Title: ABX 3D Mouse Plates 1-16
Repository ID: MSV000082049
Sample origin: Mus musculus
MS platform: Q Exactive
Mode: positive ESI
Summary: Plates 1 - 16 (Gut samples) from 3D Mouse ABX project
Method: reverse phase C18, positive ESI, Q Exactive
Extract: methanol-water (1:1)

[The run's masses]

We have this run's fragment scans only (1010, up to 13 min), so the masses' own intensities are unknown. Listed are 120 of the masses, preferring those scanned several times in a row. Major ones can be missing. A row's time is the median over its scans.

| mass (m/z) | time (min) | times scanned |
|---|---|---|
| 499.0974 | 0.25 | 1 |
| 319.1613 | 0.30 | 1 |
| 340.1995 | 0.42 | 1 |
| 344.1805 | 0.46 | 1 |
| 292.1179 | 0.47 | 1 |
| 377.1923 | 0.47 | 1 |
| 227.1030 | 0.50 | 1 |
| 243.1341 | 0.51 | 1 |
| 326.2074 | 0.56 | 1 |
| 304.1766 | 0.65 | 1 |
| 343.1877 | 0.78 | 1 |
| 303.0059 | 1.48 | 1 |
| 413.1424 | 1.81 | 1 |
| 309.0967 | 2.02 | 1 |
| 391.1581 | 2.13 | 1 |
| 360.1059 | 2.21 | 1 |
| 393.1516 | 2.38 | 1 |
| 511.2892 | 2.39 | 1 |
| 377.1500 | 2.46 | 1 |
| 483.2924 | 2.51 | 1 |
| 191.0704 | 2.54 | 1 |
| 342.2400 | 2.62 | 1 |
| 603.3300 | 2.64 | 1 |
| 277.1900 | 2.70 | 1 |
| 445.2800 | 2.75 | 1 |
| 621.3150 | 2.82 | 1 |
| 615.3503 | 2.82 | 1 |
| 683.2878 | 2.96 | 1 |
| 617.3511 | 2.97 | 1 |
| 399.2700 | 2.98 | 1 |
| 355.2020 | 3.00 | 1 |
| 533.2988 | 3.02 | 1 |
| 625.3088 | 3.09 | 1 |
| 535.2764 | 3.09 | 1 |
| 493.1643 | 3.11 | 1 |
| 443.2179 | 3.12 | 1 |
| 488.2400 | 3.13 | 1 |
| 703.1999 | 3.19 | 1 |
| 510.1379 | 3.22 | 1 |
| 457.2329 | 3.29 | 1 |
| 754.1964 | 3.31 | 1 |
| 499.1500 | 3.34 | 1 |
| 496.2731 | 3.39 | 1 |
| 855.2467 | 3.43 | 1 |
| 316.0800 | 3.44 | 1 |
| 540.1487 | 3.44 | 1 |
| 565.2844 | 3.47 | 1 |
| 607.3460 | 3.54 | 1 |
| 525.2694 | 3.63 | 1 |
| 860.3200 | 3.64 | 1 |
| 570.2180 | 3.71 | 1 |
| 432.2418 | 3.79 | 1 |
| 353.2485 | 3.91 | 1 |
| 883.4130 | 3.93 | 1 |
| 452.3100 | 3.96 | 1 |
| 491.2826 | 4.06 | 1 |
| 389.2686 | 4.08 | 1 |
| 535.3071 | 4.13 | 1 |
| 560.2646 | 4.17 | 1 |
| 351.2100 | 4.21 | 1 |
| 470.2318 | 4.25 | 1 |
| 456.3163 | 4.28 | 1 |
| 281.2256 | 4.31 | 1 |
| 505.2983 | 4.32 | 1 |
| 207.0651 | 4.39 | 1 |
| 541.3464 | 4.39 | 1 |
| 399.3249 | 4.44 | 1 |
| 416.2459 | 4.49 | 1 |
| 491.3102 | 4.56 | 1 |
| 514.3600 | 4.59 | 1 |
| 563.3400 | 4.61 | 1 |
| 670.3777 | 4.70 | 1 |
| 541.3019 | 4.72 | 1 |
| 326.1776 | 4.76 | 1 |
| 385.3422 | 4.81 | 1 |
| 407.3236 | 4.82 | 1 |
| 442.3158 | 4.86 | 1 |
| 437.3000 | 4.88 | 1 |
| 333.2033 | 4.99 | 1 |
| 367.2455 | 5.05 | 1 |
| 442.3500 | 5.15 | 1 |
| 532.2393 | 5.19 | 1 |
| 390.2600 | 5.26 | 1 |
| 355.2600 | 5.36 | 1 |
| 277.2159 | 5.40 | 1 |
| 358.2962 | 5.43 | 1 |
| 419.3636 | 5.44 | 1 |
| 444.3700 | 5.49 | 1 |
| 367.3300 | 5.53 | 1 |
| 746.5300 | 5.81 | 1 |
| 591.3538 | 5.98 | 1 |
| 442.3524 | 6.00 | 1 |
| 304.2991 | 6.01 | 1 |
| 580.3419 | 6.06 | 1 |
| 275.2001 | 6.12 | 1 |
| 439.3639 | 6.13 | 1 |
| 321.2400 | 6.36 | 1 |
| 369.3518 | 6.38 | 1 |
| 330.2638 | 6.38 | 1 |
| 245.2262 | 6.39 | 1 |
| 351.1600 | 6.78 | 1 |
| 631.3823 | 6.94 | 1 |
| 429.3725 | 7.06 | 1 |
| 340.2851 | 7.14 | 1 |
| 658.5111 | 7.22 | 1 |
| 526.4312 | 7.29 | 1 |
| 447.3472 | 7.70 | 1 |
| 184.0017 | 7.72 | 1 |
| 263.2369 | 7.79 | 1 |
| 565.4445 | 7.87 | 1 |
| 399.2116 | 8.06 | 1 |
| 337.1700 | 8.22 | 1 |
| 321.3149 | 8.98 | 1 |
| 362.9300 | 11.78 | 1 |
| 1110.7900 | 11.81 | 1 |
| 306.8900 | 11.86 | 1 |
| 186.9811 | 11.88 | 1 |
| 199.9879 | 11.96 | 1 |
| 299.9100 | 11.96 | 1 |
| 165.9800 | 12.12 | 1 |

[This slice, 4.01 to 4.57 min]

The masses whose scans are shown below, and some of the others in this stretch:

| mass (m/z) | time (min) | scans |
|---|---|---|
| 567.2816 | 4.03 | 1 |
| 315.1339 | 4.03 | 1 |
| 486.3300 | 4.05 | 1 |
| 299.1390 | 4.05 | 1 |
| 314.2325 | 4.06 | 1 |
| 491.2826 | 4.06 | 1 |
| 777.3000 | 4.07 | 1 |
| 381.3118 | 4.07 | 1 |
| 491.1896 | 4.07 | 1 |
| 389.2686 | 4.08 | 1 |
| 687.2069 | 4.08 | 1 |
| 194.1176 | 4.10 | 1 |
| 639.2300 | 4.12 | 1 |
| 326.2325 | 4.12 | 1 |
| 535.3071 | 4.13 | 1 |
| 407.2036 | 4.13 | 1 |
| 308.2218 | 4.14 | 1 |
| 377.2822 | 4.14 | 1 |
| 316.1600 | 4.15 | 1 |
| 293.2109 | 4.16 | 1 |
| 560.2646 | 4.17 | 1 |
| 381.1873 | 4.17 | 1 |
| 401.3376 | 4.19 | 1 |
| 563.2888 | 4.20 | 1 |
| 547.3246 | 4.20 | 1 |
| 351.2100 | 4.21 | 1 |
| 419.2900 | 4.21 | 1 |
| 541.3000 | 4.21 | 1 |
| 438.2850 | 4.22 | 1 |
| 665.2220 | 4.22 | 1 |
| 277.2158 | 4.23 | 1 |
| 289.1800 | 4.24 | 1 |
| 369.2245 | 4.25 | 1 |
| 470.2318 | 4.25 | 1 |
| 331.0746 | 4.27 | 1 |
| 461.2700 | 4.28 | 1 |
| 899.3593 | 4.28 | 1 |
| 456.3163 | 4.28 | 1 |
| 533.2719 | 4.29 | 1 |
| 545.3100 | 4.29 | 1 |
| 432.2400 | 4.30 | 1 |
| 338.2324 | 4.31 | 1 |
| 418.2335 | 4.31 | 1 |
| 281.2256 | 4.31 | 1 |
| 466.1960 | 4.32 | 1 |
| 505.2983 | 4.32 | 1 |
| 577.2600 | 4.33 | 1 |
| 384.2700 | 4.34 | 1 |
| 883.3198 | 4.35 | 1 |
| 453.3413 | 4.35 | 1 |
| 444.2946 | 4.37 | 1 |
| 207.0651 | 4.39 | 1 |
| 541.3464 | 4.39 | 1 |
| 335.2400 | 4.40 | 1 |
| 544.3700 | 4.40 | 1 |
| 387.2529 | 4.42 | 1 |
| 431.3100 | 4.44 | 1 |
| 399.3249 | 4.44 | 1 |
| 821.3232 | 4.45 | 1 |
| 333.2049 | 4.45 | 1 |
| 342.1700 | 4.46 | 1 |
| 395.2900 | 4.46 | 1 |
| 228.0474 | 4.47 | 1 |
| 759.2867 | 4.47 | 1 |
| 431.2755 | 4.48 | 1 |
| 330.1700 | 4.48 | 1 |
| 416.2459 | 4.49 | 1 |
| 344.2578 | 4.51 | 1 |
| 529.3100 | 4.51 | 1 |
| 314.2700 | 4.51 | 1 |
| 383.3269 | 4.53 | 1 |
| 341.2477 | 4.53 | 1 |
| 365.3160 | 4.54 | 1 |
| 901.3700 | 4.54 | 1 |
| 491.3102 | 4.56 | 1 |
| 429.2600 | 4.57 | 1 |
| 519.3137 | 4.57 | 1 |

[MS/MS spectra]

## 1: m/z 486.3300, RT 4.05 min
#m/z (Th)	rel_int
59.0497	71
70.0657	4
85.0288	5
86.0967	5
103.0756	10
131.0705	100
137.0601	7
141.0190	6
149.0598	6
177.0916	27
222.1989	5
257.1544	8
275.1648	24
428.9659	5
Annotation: By mass alone: 141.0190 C6H5O4+, 131.0705 C6H11O3+, 103.0756 C5H11O2+, 59.0497 C3H7O+. Tentative formulas, best first: C26H45N3NaO4+, score 0.11. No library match.

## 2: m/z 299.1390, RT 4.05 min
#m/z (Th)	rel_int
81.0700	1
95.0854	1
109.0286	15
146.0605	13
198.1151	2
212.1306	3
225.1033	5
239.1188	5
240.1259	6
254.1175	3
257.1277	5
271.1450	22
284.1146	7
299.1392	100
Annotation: Formula only (level 4): ion C17H19N2O3+; adduct uncertain.
Assigned peaks:
299.1392: C17H19N2O3+ (precursor)
271.1450: C16H19N2O2+ (CO lost)
254.1175: C16H16NO2+ (CH3NO lost)
240.1259: C15H16N2O+•
239.1188: C15H15N2O+ (C2H4O2 lost)
225.1033: C14H13N2O+ (C3H6O2 lost)
212.1306: C14H16N2+•
146.0605: C9H8NO+
109.0286: C6H5O2+
95.0854: C7H11+
81.0700: C6H9+

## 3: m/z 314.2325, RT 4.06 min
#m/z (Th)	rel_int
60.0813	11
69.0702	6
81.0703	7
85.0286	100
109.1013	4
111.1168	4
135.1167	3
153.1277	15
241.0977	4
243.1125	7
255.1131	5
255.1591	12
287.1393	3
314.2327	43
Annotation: Fragments are those of a acylcarnitine. Mass fits CAR 10:1, C17H31NO4, as [M+H]+.
Assigned peaks:
314.2327: C17H32NO4+ (precursor)
255.1591: C14H23O4+ (C3H9N lost)
153.1277: C10H17O+
85.0286: C4H5O2+
81.0703: C6H9+
69.0702: C5H9+
60.0813: C3H10N+

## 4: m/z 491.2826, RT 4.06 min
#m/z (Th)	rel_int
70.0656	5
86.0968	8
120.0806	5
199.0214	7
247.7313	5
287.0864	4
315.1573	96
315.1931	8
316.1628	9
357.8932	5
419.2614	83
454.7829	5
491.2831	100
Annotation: By mass alone: 120.0806 C8H10N+, 86.0968 C5H12N+. No confident formula. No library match.

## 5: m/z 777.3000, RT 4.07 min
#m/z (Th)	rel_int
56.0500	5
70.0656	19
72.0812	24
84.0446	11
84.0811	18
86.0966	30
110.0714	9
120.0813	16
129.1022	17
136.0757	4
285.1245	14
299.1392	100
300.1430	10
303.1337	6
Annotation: By mass alone: 129.1022 C6H13N2O+, 120.0813 C8H10N+, 110.0714 C5H8N3+, 86.0966 C5H12N+, 84.0811 C5H10N+, 84.0446 C4H6NO+, 72.0812 C4H10N+, 70.0656 C4H8N+, 56.0500 C3H6N+. Often a marker: 120.0813 (phenylalanine immonium), 86.0966 (leucine or isoleucine immonium), 84.0811 (lysine or pipecolate immonium); isomers are possible. No confident formula. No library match.

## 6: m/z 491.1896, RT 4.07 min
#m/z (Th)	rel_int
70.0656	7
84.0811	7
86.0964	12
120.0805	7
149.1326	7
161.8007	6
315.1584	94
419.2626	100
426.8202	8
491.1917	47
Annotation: Neutral losses: C6H8O6 to 315.1584. By mass alone: 149.1326 C11H17+, 120.0805 C8H10N+, 86.0964 C5H12N+, 84.0811 C5H10N+, 70.0656 C4H8N+. No confident formula. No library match.

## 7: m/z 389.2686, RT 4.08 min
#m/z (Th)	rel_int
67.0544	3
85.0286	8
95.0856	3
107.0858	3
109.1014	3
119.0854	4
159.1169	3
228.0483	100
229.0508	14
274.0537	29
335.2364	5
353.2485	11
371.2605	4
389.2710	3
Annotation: Tentative composition C24H37O4+. Some main peaks are unassigned, so the spectrum may be mixed.

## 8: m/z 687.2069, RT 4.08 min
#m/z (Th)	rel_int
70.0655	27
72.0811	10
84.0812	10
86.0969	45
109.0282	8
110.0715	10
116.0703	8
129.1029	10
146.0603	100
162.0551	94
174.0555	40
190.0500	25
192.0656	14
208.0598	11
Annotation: By mass alone: 129.1029 C6H13N2O+, 116.0703 C5H10NO2+, 110.0715 C5H8N3+, 86.0969 C5H12N+, 84.0812 C5H10N+, 72.0811 C4H10N+, 70.0655 C4H8N+. Often a marker: 86.0969 (leucine or isoleucine immonium), 70.0655 (proline immonium); isomers are possible. No confident formula. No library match.

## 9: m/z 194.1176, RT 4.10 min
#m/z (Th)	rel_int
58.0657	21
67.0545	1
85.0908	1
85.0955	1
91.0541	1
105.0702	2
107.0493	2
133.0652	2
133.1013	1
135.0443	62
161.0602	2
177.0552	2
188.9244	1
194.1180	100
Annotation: Tentatively (4-carboxyphenyl)methyl-trimethylazanium, C[N+](C)(C)Cc1ccc(C(=O)O)cc1 (C11H16NO2, [M]+).
Candidates for C11H16NO2 [M]+, with the chance of each:
(4-carboxyphenyl)methyl-trimethylazanium, C[N+](C)(C)Cc1ccc(C(=O)O)cc1 56%
(3-carboxyphenyl)methyl-trimethylazanium, C[N+](C)(C)Cc1cccc(C(=O)O)c1 6%
none of these 38%
Assigned peaks:
194.1180: C11H16NO2+ (precursor)
135.0443: C8H7O2+ (C3H9N lost)
58.0657: C3H8N+

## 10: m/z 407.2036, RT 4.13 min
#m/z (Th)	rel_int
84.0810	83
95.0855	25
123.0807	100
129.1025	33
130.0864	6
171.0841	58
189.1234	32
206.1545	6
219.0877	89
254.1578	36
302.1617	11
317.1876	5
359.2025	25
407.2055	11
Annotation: C18H35N2O4S2+; most likely C18H34N2O4S2 as [M+H]+. No structure assigned.
Candidates for C18H34N2O4S2 [M+H]+, with the chance of each:
CSCCC(CCCCC(=O)NCCCCC(NC(C)=O)C(=O)O)SC (in silico) 12%
none of these 88%
Assigned peaks:
407.2055: C18H35N2O4S2+ (precursor)
302.1617: C15H28NOS2+
254.1578: C14H24NOS+
219.0877: C10H19OS2+
206.1545: C13H20NO+
189.1234: C8H17N2O3+
171.0841: C9H15OS+
130.0864: C6H12NO2+
129.1025: C6H13N2O+
123.0807: C8H11O+
95.0855: C7H11+
84.0810: C5H10N+

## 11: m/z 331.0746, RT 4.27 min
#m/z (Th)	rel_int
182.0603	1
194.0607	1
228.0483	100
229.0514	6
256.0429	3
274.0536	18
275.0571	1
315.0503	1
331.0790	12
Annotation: Tentative composition C16H15N2O4S+.
Candidates for C16H14N2O4S [M+H]+, with the chance of each:
CC(C(=O)NCC(=O)O)c1ccc2oc(-c3cccs3)nc2c1 (in silico) 12%
none of these 88%
Assigned peaks:
331.0790: C16H15N2O4S+ (precursor)
274.0536: C14H12NO3S+ (C2H3NO lost)
228.0483: C13H10NOS+

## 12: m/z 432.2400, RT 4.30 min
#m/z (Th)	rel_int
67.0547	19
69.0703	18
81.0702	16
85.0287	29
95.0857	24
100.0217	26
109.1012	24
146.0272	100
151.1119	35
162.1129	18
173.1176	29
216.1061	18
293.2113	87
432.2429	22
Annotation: Tentative composition C21H38NO6S+. A better scan would help confirm this.
Assigned peaks:
432.2429: C21H38NO6S+ (precursor)
293.2113: C18H29O3+
216.1061: C10H18NO2S+
173.1176: C9H17O3+
162.1129: C7H16NO3+
151.1119: C10H15O+
146.0272: C5H8NO2S+
109.1012: C8H13+
100.0217: C4H6NS+
95.0857: C7H11+
85.0287: C4H5O2+
81.0702: C6H9+
69.0703: C5H9+
67.0547: C5H7+

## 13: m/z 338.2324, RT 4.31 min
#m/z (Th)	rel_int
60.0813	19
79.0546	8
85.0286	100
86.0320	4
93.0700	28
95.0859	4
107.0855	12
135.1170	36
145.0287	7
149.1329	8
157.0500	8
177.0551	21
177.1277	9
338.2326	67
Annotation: Composition C19H32NO4+; not identified further.
Assigned peaks:
338.2326: C19H32NO4+ (precursor)
177.1277: C12H17O+
177.0551: C10H9O3+
157.0500: C7H9O4+
149.1329: C11H17+
145.0287: C9H5O2+
135.1170: C10H15+
107.0855: C8H11+
93.0700: C7H9+
85.0286: C4H5O2+
79.0546: C6H7+
60.0813: C3H10N+

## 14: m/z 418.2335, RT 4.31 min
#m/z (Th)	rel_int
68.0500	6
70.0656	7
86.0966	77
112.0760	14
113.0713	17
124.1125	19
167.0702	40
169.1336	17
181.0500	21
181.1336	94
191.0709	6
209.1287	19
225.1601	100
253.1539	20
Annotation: Tentative formulas, best first: C22H32N3O5+, score 0.65. Top candidate: [M+H]+ of C22H31N3O5. If C22H32N3O5+: fragment formulas: 225.1601 C12H21N2O2+, 209.1287 C11H17N2O2+, 191.0709 C11H11O3+, 181.1336 C10H17N2O+, 181.0500 C9H9O4+, 169.1336 C9H17N2O+, 167.0702 C9H11O3+, 124.1125 C8H14N+, 113.0713 C5H9N2O+, 112.0760 C6H10NO+, 86.0966 C5H12N+, 70.0656 C4H8N+, 68.0500 C4H6N+. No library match.

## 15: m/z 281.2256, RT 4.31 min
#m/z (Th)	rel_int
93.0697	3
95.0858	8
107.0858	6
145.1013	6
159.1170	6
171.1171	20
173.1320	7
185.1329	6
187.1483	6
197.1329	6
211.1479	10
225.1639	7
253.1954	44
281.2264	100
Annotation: Tentative composition C21H29+.
Assigned peaks:
281.2264: C21H29+ (precursor)
253.1954: C19H25+ (C2H4 lost)
225.1639: C17H21+ (C4H8 lost)
211.1479: C16H19+ (C5H10 lost)
197.1329: C15H17+ (C6H12 lost)
187.1483: C14H19+ (C7H10 lost)
185.1329: C14H17+ (C7H12 lost)
173.1320: C13H17+
171.1171: C13H15+
159.1170: C12H15+
145.1013: C11H13+
107.0858: C8H11+
95.0858: C7H11+
93.0697: C7H9+

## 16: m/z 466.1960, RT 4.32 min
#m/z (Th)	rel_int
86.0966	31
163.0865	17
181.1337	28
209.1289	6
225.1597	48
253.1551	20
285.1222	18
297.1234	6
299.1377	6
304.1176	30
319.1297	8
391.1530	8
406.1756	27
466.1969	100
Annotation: Neutral losses: C2H4O2 to 406.1756. By mass alone: 86.0966 C5H12N+. Often a marker: 86.0966 (leucine or isoleucine immonium); isomers are possible. Tentative formulas, best first: C25H28N3O6+, score 0.17. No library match.

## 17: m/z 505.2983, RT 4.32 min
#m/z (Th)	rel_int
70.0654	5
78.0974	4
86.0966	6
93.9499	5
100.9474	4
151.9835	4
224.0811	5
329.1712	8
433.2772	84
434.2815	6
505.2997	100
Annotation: C23H46NaO10+; most likely C23H46O10 as [M+Na]+. No structure assigned. Another ion of the same compound would help confirm this.
Assigned peaks:
505.2997: C23H46NaO10+ (precursor)
433.2772: C20H42NaO8+ (C3H4O2 lost)

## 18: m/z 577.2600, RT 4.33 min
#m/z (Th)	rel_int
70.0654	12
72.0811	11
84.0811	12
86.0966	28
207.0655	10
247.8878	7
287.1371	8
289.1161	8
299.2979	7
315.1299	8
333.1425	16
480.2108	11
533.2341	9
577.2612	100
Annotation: By mass alone: 86.0966 C5H12N+, 84.0811 C5H10N+, 72.0811 C4H10N+, 70.0654 C4H8N+. Often a marker: 86.0966 (leucine or isoleucine immonium), 84.0811 (lysine or pipecolate immonium), 70.0654 (proline immonium); isomers are possible. Tentative formulas, best first: C25H41N2O13+, score 0.14. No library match.

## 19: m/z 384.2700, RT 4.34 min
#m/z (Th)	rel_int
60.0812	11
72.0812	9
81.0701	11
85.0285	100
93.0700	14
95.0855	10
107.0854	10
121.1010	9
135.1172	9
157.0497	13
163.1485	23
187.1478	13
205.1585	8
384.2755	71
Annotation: By mass alone: 163.1485 C12H19+, 135.1172 C10H15+, 121.1010 C9H13+, 107.0854 C8H11+, 95.0855 C7H11+, 93.0700 C7H9+, 85.0285 C4H5O2+, 81.0701 C6H9+, 72.0812 C4H10N+, 60.0812 C3H10N+. Often a marker: 85.0285 (the acylcarnitine marker); isomers are possible. No confident formula. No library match.

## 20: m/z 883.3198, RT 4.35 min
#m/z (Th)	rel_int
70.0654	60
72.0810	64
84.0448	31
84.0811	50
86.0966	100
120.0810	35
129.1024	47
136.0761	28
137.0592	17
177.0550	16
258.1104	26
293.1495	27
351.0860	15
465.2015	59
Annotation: By mass alone: 136.0761 C8H10NO+, 129.1024 C6H13N2O+, 120.0810 C8H10N+, 86.0966 C5H12N+, 84.0811 C5H10N+, 84.0448 C4H6NO+, 72.0810 C4H10N+, 70.0654 C4H8N+. Often a marker: 136.0761 (tyrosine immonium), 120.0810 (phenylalanine immonium), 86.0966 (leucine or isoleucine immonium); isomers are possible. No confident formula. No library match.

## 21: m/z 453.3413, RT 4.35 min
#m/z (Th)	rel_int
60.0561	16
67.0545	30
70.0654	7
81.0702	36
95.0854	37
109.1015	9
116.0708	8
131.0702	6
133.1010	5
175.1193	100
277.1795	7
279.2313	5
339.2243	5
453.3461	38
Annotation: By mass alone: 133.1010 C10H13+, 116.0708 C5H10NO2+, 109.1015 C8H13+, 95.0854 C7H11+, 81.0702 C6H9+, 70.0654 C4H8N+, 67.0545 C5H7+. No confident formula. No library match.

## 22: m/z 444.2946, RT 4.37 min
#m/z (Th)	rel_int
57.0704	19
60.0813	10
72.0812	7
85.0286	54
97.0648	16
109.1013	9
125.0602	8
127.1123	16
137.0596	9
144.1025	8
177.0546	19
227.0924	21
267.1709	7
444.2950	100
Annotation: C23H42NO7+; most likely C23H41NO7 as [M+H]+. No structure assigned. Class: Fatty Acyls.
Assigned peaks:
444.2950: C23H42NO7+ (precursor)
227.0924: C11H15O5+
177.0546: C10H9O3+
144.1025: C7H14NO2+
137.0596: C8H9O2+
127.1123: C8H15O+
125.0602: C7H9O2+
109.1013: C8H13+
97.0648: C6H9O+
85.0286: C4H5O2+
72.0812: C4H10N+
60.0813: C3H10N+
57.0704: C4H9+

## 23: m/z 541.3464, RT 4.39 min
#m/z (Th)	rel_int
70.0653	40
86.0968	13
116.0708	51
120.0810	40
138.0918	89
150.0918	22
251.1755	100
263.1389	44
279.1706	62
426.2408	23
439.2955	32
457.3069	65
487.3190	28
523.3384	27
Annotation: By mass alone: 150.0918 C9H12NO+, 138.0918 C8H12NO+, 120.0810 C8H10N+, 116.0708 C5H10NO2+, 86.0968 C5H12N+, 70.0653 C4H8N+. Often a marker: 120.0810 (phenylalanine immonium), 70.0653 (proline immonium); isomers are possible. Tentative formulas, best first: C28H49N2O8+, score 0.34. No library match.

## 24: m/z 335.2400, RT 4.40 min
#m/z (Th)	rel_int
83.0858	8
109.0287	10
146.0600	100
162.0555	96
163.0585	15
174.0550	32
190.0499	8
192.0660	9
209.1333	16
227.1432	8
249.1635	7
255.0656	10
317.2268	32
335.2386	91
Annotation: By mass alone: 109.0287 C6H5O2+, 83.0858 C6H11+. No confident formula. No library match.

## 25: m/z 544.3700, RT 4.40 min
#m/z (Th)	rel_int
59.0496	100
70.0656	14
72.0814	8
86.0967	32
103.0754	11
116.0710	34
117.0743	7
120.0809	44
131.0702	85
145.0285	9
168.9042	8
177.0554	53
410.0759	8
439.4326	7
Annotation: By mass alone: 131.0702 C6H11O3+, 120.0809 C8H10N+, 116.0710 C5H10NO2+, 103.0754 C5H11O2+, 86.0967 C5H12N+, 72.0814 C4H10N+, 70.0656 C4H8N+, 59.0496 C3H7O+. Often a marker: 120.0809 (phenylalanine immonium), 86.0967 (leucine or isoleucine immonium); isomers are possible. No confident formula. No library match.

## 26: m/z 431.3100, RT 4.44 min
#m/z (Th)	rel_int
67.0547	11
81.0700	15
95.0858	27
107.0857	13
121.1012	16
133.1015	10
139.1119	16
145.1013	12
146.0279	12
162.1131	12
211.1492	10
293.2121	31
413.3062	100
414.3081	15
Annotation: By mass alone: 162.1131 C7H16NO3+, 145.1013 C11H13+, 139.1119 C9H15O+, 133.1015 C10H13+, 121.1012 C9H13+, 107.0857 C8H11+, 95.0858 C7H11+, 81.0700 C6H9+, 67.0547 C5H7+. No confident formula. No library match.

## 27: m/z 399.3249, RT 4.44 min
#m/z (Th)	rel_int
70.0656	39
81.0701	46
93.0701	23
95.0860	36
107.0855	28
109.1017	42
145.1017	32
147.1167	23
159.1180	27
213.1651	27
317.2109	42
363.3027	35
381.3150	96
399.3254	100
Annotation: Neutral losses: H2O to 381.3150. By mass alone: 147.1167 C11H15+, 145.1017 C11H13+, 109.1017 C8H13+, 107.0855 C8H11+, 95.0860 C7H11+, 93.0701 C7H9+, 81.0701 C6H9+, 70.0656 C4H8N+. Often a marker: 70.0656 (proline immonium); isomers are possible. No confident formula. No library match.

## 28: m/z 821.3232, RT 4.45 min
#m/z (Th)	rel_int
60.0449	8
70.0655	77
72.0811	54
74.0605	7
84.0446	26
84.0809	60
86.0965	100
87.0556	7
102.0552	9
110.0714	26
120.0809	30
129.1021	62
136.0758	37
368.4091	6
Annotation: By mass alone: 136.0758 C8H10NO+, 120.0809 C8H10N+, 110.0714 C5H8N3+, 102.0552 C4H8NO2+, 87.0556 C3H7N2O+, 86.0965 C5H12N+, 84.0809 C5H10N+, 84.0446 C4H6NO+, 74.0605 C3H8NO+, 72.0811 C4H10N+, 70.0655 C4H8N+, 60.0449 C2H6NO+. Often a marker: 136.0758 (tyrosine immonium), 120.0809 (phenylalanine immonium), 110.0714 (histidine immonium); isomers are possible. No confident formula. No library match.

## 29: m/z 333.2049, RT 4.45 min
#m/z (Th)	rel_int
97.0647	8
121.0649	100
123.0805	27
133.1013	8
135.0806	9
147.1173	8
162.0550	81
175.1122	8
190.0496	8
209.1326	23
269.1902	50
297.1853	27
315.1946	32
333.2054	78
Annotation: C20H29O4+; most likely C20H28O4 as [M+H]+. No structure assigned. Class: Steroids and steroid derivatives.
Candidates for C20H28O4 [M+H]+, with the chance of each:
11b-Hydroxyprogesterone, CC12CCC(=O)C=C1CCC1C2C(O)CC2(C)C(C(=O)O)CCC12 47%
CC12CCC(=O)C=C1CCC1C2C(C(=O)O)CC2(C)C(O)CCC12 6%
CC12CCCC1C1CCC3=CC(=O)C(C(=O)O)CC3(C)C1C(O)C2 5%
CC12CCC3C(CCC4=CC(=O)CCC43CO)C1CCC2C(=O)O 5%
CC12CCC(=O)C=C1C(O)CC1C2CCC2(C)C(C(=O)O)CCC12 4%
none of these 33%
Assigned peaks:
333.2054: C20H29O4+ (precursor)
297.1853: C20H25O2+ (2 H2O lost)
269.1902: C19H25O+ (CH2O2 + H2O lost)
175.1122: C12H15O+
147.1173: C11H15+
135.0806: C9H11O+
133.1013: C10H13+
123.0805: C8H11O+
121.0649: C8H9O+
97.0647: C6H9O+

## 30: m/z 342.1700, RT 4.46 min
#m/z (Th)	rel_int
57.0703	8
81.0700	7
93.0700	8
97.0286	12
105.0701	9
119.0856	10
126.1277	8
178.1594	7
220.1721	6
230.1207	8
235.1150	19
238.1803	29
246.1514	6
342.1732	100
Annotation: By mass alone: 126.1277 C8H16N+, 119.0856 C9H11+, 105.0701 C8H9+, 97.0286 C5H5O2+, 93.0700 C7H9+, 81.0700 C6H9+, 57.0703 C4H9+. No confident formula. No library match.

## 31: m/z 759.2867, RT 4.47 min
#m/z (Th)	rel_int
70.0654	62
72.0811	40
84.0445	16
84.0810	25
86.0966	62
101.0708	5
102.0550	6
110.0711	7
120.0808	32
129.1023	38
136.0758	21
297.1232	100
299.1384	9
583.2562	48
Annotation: Tentative composition C39H43N4O12+. Class: Tetrapyrroles and derivatives.
Assigned peaks:
583.2562: C33H35N4O6+
299.1384: C17H19N2O3+
297.1232: C17H17N2O3+
136.0758: C8H10NO+
129.1023: C6H13N2O+
120.0808: C8H10N+
110.0711: C5H8N3+
102.0550: C4H8NO2+
101.0708: C4H9N2O+
86.0966: C5H12N+
84.0810: C5H10N+
84.0445: C4H6NO+
72.0811: C4H10N+
70.0654: C4H8N+

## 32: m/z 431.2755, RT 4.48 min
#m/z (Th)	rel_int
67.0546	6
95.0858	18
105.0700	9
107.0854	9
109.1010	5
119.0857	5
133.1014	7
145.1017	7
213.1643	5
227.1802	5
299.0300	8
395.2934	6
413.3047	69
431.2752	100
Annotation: C24H40NaO5+; most likely C24H40O5 as [M+Na]+. No structure assigned.

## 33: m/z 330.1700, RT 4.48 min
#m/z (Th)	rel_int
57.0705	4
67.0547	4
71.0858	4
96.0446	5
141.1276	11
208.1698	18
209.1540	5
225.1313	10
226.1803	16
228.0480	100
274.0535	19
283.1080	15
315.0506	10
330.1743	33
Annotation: Tentative composition C19H24NO4+. A better scan would help confirm this. Some main peaks are unassigned, so the spectrum may be mixed.

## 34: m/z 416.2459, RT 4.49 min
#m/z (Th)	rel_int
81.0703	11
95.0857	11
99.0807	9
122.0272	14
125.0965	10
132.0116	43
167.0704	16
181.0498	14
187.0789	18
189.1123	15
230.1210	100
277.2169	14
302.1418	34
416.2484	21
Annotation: Tentative composition C21H38NO5S+. A better scan would help confirm this.
Candidates for C21H37NO5S [M+H]+, with the chance of each:
CCCCCC=CC(CC(=O)CCCCCCCC(=O)O)SCC(N)C(=O)O (in silico) 10%
none of these 90%
Assigned peaks:
416.2484: C21H38NO5S+ (precursor)
302.1418: C14H24NO4S+
277.2169: C18H29O2+
230.1210: C11H20NO2S+
189.1123: C9H17O4+
187.0789: C9H15O2S+
181.0498: C9H9O4+
167.0704: C9H11O3+
132.0116: C4H6NO2S+
125.0965: C8H13O+
122.0272: C3H8NO2S+
99.0807: C6H11O+
95.0857: C7H11+
81.0703: C6H9+

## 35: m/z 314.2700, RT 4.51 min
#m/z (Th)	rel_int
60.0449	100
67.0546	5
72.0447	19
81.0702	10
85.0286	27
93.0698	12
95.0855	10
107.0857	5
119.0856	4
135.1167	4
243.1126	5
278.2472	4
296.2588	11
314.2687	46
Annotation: Composition C18H36NO3+; not identified further.
Candidates for C18H35NO3 [M+H]+, with the chance of each:
12-[5-hydroxy-6-(hydroxymethyl)piperidin-2-yl]dodecan-2-one, CC(=O)CCCCCCCCCCC1CCC(O)C(CO)N1 6%
Prosopinine, CCC(=O)CCCCCCCCCC1CCC(O)C(CO)N1 5%
12-[5-hydroxy-6-(hydroxymethyl)piperidin-2-yl]dodecan-6-one, CCCCCC(=O)CCCCCCC1CCC(O)C(CO)N1 4%
none of these 85%
Assigned peaks:
314.2687: C18H36NO3+ (precursor)
296.2588: C18H34NO2+ (H2O lost)
278.2472: C18H32NO+ (2 H2O lost)
135.1167: C10H15+
119.0856: C9H11+
107.0857: C8H11+
95.0855: C7H11+
93.0698: C7H9+
85.0286: C4H5O2+
81.0702: C6H9+
72.0447: C3H6NO+
67.0546: C5H7+
60.0449: C2H6NO+

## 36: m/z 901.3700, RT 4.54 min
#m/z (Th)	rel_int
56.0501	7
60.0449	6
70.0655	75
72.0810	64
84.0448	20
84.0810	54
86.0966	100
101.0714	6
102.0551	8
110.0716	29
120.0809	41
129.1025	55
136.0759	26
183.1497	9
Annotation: By mass alone: 136.0759 C8H10NO+, 129.1025 C6H13N2O+, 120.0809 C8H10N+, 110.0716 C5H8N3+, 102.0551 C4H8NO2+, 101.0714 C4H9N2O+, 86.0966 C5H12N+, 84.0810 C5H10N+, 84.0448 C4H6NO+, 72.0810 C4H10N+, 70.0655 C4H8N+, 60.0449 C2H6NO+, 56.0501 C3H6N+. Often a marker: 136.0759 (tyrosine immonium), 120.0809 (phenylalanine immonium), 110.0716 (histidine immonium); isomers are possible. No confident formula. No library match.

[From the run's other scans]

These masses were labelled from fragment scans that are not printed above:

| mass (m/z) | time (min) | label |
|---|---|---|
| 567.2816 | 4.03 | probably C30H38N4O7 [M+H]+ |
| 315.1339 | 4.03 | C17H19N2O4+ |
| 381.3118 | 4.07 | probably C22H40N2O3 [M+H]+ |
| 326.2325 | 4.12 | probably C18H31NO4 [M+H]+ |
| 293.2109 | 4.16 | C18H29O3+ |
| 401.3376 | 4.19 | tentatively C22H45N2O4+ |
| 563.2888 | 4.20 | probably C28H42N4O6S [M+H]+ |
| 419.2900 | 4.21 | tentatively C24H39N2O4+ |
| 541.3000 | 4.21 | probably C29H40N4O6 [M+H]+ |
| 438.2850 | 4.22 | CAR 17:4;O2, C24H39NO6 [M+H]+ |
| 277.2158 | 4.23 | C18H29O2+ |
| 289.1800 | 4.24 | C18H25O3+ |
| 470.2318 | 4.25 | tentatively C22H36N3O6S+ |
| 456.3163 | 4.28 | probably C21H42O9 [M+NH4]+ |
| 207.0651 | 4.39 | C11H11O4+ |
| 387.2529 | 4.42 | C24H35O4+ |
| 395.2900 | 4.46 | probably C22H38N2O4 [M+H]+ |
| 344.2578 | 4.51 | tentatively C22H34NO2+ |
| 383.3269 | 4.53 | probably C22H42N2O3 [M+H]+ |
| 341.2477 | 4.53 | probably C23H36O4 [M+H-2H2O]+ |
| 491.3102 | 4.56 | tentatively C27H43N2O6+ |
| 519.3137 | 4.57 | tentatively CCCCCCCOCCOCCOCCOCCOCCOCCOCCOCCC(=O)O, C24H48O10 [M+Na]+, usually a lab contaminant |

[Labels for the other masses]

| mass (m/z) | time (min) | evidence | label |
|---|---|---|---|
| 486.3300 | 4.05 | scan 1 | unassigned |
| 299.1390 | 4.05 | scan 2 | C17H19N2O3+ |
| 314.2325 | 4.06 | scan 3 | CAR 10:1, C17H31NO4 [M+H]+ |
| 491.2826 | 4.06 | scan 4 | unassigned |
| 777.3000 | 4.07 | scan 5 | unassigned |
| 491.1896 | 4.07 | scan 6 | unassigned |
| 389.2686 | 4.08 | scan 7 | tentatively C24H37O4+ (the spectrum may be mixed) |
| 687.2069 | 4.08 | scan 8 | unassigned |
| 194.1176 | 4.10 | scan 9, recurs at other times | tentatively (4-carboxyphenyl)methyl-trimethylazanium, C11H16NO2 [M]+, usually a lab contaminant (perhaps background, or a peak's tail) |
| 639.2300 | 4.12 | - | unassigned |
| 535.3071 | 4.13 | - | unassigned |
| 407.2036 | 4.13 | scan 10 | probably C18H34N2O4S2 [M+H]+ |
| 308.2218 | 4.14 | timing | probably [M+H-H2O]+ of the molecule that gives 326.2325 (C18H31NO4) |
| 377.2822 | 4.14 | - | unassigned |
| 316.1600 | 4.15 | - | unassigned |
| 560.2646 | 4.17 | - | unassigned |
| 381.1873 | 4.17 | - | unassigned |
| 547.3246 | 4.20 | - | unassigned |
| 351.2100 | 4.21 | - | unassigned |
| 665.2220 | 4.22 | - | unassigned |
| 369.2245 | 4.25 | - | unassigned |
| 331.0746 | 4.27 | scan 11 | tentatively C16H15N2O4S+ |
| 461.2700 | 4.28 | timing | probably [M+Na]+ of the molecule that gives 456.3163 (C21H42O9) |
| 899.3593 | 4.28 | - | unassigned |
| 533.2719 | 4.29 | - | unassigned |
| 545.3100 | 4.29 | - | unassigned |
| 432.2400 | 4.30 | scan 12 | tentatively C21H38NO6S+ |
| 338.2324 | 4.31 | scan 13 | C19H32NO4+ |
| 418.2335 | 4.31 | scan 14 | unassigned |
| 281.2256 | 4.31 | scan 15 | tentatively C21H29+ |
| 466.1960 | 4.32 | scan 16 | unassigned |
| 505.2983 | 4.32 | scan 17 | probably C23H46O10 [M+Na]+ |
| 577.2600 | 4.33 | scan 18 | unassigned |
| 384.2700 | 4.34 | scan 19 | unassigned |
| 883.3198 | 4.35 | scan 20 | unassigned |
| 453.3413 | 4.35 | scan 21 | unassigned |
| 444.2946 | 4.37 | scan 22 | probably C23H41NO7 [M+H]+ |
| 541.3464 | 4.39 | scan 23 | unassigned |
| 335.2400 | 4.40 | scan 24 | unassigned |
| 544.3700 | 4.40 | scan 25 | unassigned |
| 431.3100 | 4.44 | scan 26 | unassigned |
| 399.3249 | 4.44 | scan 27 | unassigned |
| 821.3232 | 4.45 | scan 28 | unassigned |
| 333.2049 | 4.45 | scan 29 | probably C20H28O4 [M+H]+ |
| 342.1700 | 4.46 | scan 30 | unassigned |
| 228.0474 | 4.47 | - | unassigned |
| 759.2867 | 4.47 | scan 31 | tentatively C39H43N4O12+ |
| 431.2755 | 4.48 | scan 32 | probably C24H40O5 [M+Na]+ |
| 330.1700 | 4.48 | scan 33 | tentatively C19H24NO4+ (the spectrum may be mixed) |
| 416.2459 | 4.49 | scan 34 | tentatively C21H38NO5S+ |
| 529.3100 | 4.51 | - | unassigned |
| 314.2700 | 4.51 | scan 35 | C18H36NO3+ |
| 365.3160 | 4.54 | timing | probably [M+H-H2O]+ of the molecule that gives 383.3269 (C22H42N2O3) |
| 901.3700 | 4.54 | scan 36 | unassigned |
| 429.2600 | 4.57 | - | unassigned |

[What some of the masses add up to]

- At 4.12 min, 2 masses probably come from one molecule, C18H31NO4: 326.2325 [M+H]+ and 308.2218 [M+H-H2O]+.
- At 4.28 min, 2 masses probably come from one molecule, C21H42O9: 456.3163 [M+NH4]+ and 461.2700 [M+Na]+.
- At 4.53 min, 2 masses probably come from one molecule, C22H42N2O3: 383.3269 [M+H]+ and 365.3160 [M+H-H2O]+.